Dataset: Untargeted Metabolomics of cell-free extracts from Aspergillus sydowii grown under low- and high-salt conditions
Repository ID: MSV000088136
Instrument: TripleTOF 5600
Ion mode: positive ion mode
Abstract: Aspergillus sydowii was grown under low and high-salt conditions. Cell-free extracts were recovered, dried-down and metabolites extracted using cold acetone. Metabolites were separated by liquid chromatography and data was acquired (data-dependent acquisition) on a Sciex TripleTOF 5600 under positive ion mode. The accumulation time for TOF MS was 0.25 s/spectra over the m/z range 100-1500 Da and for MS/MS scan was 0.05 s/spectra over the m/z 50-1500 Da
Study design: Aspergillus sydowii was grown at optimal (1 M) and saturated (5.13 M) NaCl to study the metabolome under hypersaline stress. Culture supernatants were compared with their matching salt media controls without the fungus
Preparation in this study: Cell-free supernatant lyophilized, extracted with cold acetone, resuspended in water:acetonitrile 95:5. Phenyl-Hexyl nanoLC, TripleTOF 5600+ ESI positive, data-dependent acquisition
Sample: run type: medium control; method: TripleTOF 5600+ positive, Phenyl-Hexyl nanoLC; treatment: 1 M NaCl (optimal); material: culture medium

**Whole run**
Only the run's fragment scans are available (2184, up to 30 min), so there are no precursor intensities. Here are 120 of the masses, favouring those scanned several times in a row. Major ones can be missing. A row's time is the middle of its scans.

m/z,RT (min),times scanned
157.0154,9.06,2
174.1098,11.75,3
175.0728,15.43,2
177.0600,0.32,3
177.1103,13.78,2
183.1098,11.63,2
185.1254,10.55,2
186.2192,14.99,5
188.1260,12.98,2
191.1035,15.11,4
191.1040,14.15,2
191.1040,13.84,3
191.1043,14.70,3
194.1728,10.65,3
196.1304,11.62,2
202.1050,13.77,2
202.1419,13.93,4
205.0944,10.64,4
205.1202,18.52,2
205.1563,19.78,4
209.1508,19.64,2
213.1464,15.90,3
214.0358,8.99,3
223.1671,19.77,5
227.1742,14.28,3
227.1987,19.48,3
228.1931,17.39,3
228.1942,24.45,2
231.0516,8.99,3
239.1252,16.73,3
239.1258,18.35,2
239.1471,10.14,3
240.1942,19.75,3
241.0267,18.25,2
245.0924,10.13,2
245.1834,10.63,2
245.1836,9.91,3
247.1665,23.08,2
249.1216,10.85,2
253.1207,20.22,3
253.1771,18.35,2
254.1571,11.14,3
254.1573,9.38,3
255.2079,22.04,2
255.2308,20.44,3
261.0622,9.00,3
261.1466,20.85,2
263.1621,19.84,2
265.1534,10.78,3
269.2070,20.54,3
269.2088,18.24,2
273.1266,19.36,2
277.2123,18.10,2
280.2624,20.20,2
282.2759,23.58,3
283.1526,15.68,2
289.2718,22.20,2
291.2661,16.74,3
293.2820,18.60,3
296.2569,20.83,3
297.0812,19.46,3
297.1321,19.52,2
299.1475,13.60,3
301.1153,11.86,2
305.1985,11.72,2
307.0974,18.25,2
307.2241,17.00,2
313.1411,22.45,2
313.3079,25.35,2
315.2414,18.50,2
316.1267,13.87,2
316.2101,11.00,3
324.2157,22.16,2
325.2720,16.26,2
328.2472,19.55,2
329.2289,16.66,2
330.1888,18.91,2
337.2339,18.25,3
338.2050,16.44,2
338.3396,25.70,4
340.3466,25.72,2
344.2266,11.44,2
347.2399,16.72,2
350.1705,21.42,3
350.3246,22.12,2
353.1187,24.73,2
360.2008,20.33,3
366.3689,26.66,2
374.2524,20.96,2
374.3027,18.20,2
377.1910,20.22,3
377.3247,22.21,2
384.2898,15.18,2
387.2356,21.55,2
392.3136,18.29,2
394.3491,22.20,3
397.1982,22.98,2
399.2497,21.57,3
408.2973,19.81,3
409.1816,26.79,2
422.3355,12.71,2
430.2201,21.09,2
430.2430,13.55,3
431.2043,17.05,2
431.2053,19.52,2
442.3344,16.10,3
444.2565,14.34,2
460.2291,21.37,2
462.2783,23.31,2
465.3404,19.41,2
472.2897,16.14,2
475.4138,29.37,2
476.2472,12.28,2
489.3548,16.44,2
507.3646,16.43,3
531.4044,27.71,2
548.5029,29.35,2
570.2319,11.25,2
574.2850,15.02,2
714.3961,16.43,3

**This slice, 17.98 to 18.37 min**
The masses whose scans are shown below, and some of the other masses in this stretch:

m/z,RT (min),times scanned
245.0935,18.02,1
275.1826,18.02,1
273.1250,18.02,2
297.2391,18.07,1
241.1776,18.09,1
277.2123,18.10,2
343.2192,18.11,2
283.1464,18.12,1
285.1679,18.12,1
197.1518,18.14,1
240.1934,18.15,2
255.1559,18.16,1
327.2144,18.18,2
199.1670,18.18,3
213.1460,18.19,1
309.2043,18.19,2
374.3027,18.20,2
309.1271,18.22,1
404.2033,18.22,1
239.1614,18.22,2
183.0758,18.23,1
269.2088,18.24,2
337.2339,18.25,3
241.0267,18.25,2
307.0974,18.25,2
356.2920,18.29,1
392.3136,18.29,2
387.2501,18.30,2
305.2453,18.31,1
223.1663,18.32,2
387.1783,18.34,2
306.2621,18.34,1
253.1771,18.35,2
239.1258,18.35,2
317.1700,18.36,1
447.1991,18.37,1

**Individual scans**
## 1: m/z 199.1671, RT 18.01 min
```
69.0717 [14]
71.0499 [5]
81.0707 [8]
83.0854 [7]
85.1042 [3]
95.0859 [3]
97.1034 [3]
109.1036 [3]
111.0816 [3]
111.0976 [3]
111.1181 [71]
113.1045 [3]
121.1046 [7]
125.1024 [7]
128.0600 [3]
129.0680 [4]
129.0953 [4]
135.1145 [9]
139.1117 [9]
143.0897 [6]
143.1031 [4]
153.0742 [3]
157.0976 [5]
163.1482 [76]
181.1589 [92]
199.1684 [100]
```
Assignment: The ion is C12H23O2+. Confidence 1.00.
Assigned peaks:
  69.0717: C5H9+ loss of C7H14O2
  71.0499: C4H7O+ loss of C8H16O
  81.0707: C6H9+ loss of C6H14O2
  83.0854: C6H11+ loss of C6H12O2
  111.1181: C8H15+ loss of C4H8O2
  139.1117: C9H15O+ loss of C3H8O
  163.1482: C12H19+ loss of 2 H2O
  181.1589: C12H21O+ loss of H2O
  199.1684: precursor

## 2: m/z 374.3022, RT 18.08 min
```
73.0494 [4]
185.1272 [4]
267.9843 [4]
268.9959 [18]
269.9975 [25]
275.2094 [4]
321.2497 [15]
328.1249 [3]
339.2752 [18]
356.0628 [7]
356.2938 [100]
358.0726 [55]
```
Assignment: The ion is C24H40NO2+. This scan alone may not settle the call.

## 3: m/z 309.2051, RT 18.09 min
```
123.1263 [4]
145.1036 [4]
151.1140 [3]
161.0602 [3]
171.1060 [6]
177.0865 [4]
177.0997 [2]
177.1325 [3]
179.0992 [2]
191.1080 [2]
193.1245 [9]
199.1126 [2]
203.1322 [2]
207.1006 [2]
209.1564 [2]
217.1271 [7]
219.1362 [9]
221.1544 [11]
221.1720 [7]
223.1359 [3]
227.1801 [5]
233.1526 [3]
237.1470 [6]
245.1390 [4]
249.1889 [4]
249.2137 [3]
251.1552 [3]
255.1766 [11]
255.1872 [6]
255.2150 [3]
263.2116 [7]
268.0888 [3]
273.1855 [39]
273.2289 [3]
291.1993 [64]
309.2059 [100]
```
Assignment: C18H29O4+; most likely C18H28O4 as [M+H]+. No structure assigned. Confidence 0.80.
Assigned peaks:
  151.1140: C10H15O+ loss of C8H14O3
  161.0602: C10H9O2+
  193.1245: C12H17O2+ loss of C6H12O2
  221.1544: C14H21O2+ loss of C4H8O2
  223.1359: C13H19O3+ loss of C5H10O
  227.1801: C17H23+
  233.1526: C15H21O2+ loss of C3H8O2
  237.1470: C14H21O3+ loss of C4H8O
  255.1766: C18H23O+ loss of 3 H2O
  273.1855: C18H25O2+ loss of 2 H2O
  291.1993: C18H27O3+ loss of H2O
  309.2059: precursor
Possible structures for C18H28O4 [M+H]+ (probability):
  CC1(CCC(=O)O)C(=O)CCC2C1CCC1(C)C(O)CCC21 (19%)
  9-J1-PhytoP, CCC1C(=O)C=CC1C=CC(O)CCCCCCCC(=O)O (4%)
  something else (77%)

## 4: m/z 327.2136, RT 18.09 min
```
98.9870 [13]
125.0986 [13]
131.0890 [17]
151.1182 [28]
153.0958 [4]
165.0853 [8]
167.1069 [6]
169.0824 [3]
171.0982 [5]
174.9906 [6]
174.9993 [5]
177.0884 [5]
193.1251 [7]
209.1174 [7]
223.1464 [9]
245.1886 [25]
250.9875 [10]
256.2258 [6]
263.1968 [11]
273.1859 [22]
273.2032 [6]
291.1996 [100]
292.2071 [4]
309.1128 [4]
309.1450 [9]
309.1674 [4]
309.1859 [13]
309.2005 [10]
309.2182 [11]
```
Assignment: Tentative composition C18H31O5+. Confidence 0.60.
Assigned peaks:
  167.1069: C10H15O2+ loss of C8H16O3
  193.1251: C12H17O2+ loss of C6H14O3
  209.1174: C12H17O3+ loss of C6H14O2
  245.1886: C17H25O+
  273.1859: C18H25O2+ loss of 3 H2O
  291.1996: C18H27O3+ loss of 2 H2O

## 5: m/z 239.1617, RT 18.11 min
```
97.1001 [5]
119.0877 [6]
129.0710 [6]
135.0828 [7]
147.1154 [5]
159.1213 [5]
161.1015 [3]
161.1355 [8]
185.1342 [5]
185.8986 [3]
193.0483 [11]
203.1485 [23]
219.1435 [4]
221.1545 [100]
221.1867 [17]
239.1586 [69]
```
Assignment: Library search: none. Candidate ion formulas, none certain: C14H23O3+ 0.85. If right, neutral C14H22O3, [M+H]+. Under C14H23O3+: assigned product ions: 221.1545 C14H21O2+, 185.1342 C14H17+, 129.0710 C10H9+, 97.1001 C7H13+. Losses from the precursor: H2O to 221.1545.

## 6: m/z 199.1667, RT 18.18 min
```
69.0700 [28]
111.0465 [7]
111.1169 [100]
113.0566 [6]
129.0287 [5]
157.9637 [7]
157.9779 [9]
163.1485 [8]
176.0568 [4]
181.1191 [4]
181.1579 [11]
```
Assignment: The ion is C12H23O2+. Confidence 0.92.
Assigned peaks:
  69.0700: C5H9+ loss of C7H14O2
  111.1169: C8H15+ loss of C4H8O2
  163.1485: C12H19+ loss of 2 H2O
  181.1579: C12H21O+ loss of H2O

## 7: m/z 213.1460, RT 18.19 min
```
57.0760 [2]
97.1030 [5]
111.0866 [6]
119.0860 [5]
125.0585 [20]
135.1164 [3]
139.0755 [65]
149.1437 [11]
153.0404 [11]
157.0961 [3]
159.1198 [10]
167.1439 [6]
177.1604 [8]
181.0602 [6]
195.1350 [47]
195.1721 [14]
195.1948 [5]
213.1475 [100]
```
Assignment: Tentative composition C12H21O3+.

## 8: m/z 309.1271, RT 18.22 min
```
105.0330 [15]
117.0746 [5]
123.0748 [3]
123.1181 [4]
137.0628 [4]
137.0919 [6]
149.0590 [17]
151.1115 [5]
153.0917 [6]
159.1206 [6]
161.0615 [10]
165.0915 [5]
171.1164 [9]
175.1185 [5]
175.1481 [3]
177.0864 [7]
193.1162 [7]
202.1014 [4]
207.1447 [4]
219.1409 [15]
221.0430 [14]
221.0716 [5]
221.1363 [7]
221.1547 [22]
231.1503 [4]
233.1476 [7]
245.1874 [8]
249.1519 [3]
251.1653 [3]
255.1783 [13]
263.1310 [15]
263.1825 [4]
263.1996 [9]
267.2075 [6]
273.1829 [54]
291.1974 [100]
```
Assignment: Tentative composition C14H22NaO6+. This ion alone may not settle the call.

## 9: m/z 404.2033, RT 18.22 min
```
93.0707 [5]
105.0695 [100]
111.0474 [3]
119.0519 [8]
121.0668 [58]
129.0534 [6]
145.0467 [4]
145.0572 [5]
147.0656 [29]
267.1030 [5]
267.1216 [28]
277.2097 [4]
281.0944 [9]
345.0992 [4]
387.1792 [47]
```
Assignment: C22H30NO6+; most likely C22H26O6 as [M+NH4]+. No structure assigned. Confidence 0.97.
Assigned peaks:
  93.0707: C7H9+
  105.0695: C8H9+
  121.0668: C8H9O+
  129.0534: C6H9O3+
  147.0656: C6H11O4+
  267.1216: C14H19O5+ loss of C8H11NO
  387.1792: C22H27O6+ loss of NH3
Possible structures for C22H26O6 [M+NH4]+ (probability):
  Cc1ccc(C2OC3COC(c4ccc(C)cc4)OC3C(C(O)CO)O2)cc1 (47%)
  Cc1cccc(C2OC3COC(c4cccc(C)c4)OC3C(C(O)CO)O2)c1 (6%)
  Cc1ccccc1C1OC2COC(c3ccccc3C)OC2C(C(O)CO)O1 (5%)
  Cc1ccc(C2OCC(C3OC(c4ccc(C)cc4)OC3C(O)CO)O2)cc1 (4%)
  something else (38%)

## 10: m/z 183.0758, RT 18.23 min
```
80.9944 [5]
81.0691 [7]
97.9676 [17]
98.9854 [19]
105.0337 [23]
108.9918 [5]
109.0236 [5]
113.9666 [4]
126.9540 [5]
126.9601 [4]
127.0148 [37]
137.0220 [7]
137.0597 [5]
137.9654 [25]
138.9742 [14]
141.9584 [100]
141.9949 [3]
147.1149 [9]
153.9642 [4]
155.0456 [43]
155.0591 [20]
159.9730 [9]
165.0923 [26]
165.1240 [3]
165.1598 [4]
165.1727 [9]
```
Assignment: Tentative composition C6H16O4P+. This spectrum alone may not be enough to confirm it.

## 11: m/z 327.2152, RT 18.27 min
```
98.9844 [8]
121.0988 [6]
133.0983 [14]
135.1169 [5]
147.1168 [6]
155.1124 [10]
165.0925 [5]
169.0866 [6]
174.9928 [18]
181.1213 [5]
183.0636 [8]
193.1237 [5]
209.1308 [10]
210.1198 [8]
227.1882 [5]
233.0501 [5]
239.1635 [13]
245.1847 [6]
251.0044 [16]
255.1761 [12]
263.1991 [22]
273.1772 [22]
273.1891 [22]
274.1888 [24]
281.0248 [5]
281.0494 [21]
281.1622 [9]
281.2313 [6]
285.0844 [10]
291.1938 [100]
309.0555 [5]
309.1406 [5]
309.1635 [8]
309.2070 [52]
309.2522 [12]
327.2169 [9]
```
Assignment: Tentative composition C18H31O5+. Confidence 0.65.
Assigned peaks:
  135.1169: C10H15+ loss of C8H16O5
  147.1168: C11H15+ loss of C7H16O5
  165.0925: C10H13O2+ loss of C8H18O3
  169.0866: C9H13O3+ loss of C9H18O2
  181.1213: C11H17O2+ loss of C7H14O3
  193.1237: C12H17O2+ loss of C6H14O3
  239.1635: C14H23O3+ loss of C4H8O2
  255.1761: C18H23O+
  263.1991: C17H27O2+ loss of CH2O2 + H2O
  291.1938: C18H27O3+ loss of 2 H2O
  309.2070: C18H29O4+ loss of H2O
  327.2169: precursor

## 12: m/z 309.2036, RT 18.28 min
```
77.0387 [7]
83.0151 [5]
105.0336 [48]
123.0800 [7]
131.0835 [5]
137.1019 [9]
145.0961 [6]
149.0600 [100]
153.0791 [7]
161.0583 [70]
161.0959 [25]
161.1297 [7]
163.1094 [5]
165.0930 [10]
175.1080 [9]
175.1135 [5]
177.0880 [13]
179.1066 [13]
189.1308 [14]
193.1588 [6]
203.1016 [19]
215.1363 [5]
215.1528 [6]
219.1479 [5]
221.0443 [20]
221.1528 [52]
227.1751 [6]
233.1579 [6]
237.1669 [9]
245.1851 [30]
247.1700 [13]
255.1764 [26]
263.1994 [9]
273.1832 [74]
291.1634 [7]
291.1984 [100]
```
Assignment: The ion is C18H29O4+. Confidence 0.93.
Assigned peaks:
  77.0387: C6H5+
  105.0336: C7H5O+
  123.0800: C8H11O+ loss of C10H18O3
  149.0600: C9H9O2+ loss of C9H20O2
  161.0959: C11H13O+ loss of C7H16O3
  165.0930: C10H13O2+ loss of C8H16O2
  175.1135: C12H15O+ loss of C6H14O3
  179.1066: C11H15O2+ loss of C7H14O2
  193.1588: C13H21O+ loss of C5H8O3
  221.1528: C14H21O2+ loss of C4H8O2
  237.1669: C18H21+
  247.1700: C16H23O2+ loss of C2H6O2
  255.1764: C18H23O+ loss of 3 H2O
  263.1994: C17H27O2+ loss of CH2O2
  273.1832: C18H25O2+ loss of 2 H2O
  291.1984: C18H27O3+ loss of H2O
Possible structures for C18H28O4 [M+H]+ (probability):
  16-B1-PhytoP (LMFA02030004), CCC(O)C=CC1=C(CCCCCCCC(=O)O)C(=O)CC1 (5%)
  9-L1-PhytoP (LMFA02030005), CCC1=C(C=CC(O)CCCCCCCC(=O)O)CCC1=O (5%)
  CCCCCC1=C(C=CC(O)CCCCC(=O)O)CCC1=O (4%)
  something else (86%)

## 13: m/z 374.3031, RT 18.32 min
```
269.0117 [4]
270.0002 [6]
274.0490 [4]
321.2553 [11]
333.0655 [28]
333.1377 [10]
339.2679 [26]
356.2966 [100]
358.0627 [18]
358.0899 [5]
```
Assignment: The ion is C24H40NO2+. Confidence 0.97.
Assigned peaks:
  339.2679: C24H35O+ loss of H2O + NH3
  356.2966: C24H38NO+ loss of H2O

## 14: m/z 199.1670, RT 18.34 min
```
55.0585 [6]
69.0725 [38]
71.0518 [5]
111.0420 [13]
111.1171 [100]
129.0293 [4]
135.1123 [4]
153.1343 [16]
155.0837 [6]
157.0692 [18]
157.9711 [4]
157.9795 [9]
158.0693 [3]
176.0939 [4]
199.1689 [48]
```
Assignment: Tentative composition C12H23O2+. This scan alone may not settle the call. Confidence 0.85.
Assigned peaks:
  111.1171: C8H15+ loss of C4H8O2
  199.1689: precursor
Possible structures (probability):
  1-Octen-3-yl butyrate, C=CC(CCCCC)OC(=O)CCC as [M+H]+ (10%)
  CC(C)C(=O)OCC(C)(C)C(O)C(C)C as [M+H-H2O]+ (3%)
  something else (87%)

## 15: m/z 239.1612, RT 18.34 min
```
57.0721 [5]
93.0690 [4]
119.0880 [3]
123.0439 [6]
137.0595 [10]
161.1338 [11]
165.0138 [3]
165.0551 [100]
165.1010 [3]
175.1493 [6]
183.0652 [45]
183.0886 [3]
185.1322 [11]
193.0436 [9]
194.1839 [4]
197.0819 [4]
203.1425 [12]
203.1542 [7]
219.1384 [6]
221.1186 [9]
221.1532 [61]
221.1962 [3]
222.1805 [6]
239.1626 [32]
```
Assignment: The ion is C14H23O3+. This scan alone may not settle the call.

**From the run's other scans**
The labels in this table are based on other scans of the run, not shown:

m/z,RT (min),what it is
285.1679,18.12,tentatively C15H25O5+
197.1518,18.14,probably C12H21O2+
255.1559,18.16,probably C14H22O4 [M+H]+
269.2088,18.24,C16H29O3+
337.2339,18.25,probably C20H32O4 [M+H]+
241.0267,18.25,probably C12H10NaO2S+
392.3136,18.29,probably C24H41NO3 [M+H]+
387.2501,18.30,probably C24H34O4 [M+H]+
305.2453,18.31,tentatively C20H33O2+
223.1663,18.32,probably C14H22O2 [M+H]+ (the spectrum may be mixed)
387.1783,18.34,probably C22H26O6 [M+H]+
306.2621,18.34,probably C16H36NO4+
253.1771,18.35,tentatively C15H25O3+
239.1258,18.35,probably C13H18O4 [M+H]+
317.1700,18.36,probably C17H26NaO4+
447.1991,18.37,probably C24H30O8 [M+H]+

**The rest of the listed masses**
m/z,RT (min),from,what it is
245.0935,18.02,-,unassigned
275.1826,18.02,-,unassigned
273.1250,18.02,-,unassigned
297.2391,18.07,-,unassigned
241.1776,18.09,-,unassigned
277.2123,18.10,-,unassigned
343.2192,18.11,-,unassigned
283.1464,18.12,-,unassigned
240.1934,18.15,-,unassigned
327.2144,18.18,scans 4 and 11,tentatively C18H31O5+
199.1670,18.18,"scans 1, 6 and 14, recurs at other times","C12H23O2+ (perhaps background, or a peak's tail)"
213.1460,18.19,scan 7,tentatively C12H21O3+
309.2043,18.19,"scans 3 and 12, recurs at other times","probably C18H28O4 [M+H]+ (perhaps background, or a peak's tail)"
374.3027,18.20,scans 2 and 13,probably C24H40NO2+
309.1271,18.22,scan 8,tentatively C14H22NaO6+
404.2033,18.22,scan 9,probably C22H26O6 [M+NH4]+
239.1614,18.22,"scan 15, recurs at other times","probably C14H23O3+ (perhaps background, or a peak's tail)"
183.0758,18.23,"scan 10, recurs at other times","tentatively C6H16O4P+ (perhaps background, or a peak's tail)"
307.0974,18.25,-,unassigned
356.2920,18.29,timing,probably [M+H-2H2O]+ of the molecule that gives 392.3136 (C24H41NO3)

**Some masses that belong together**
- At 18.29 min, 2 masses probably come from one molecule, C24H41NO3: 392.3136 [M+H]+ and 356.2920 [M+H-2H2O]+.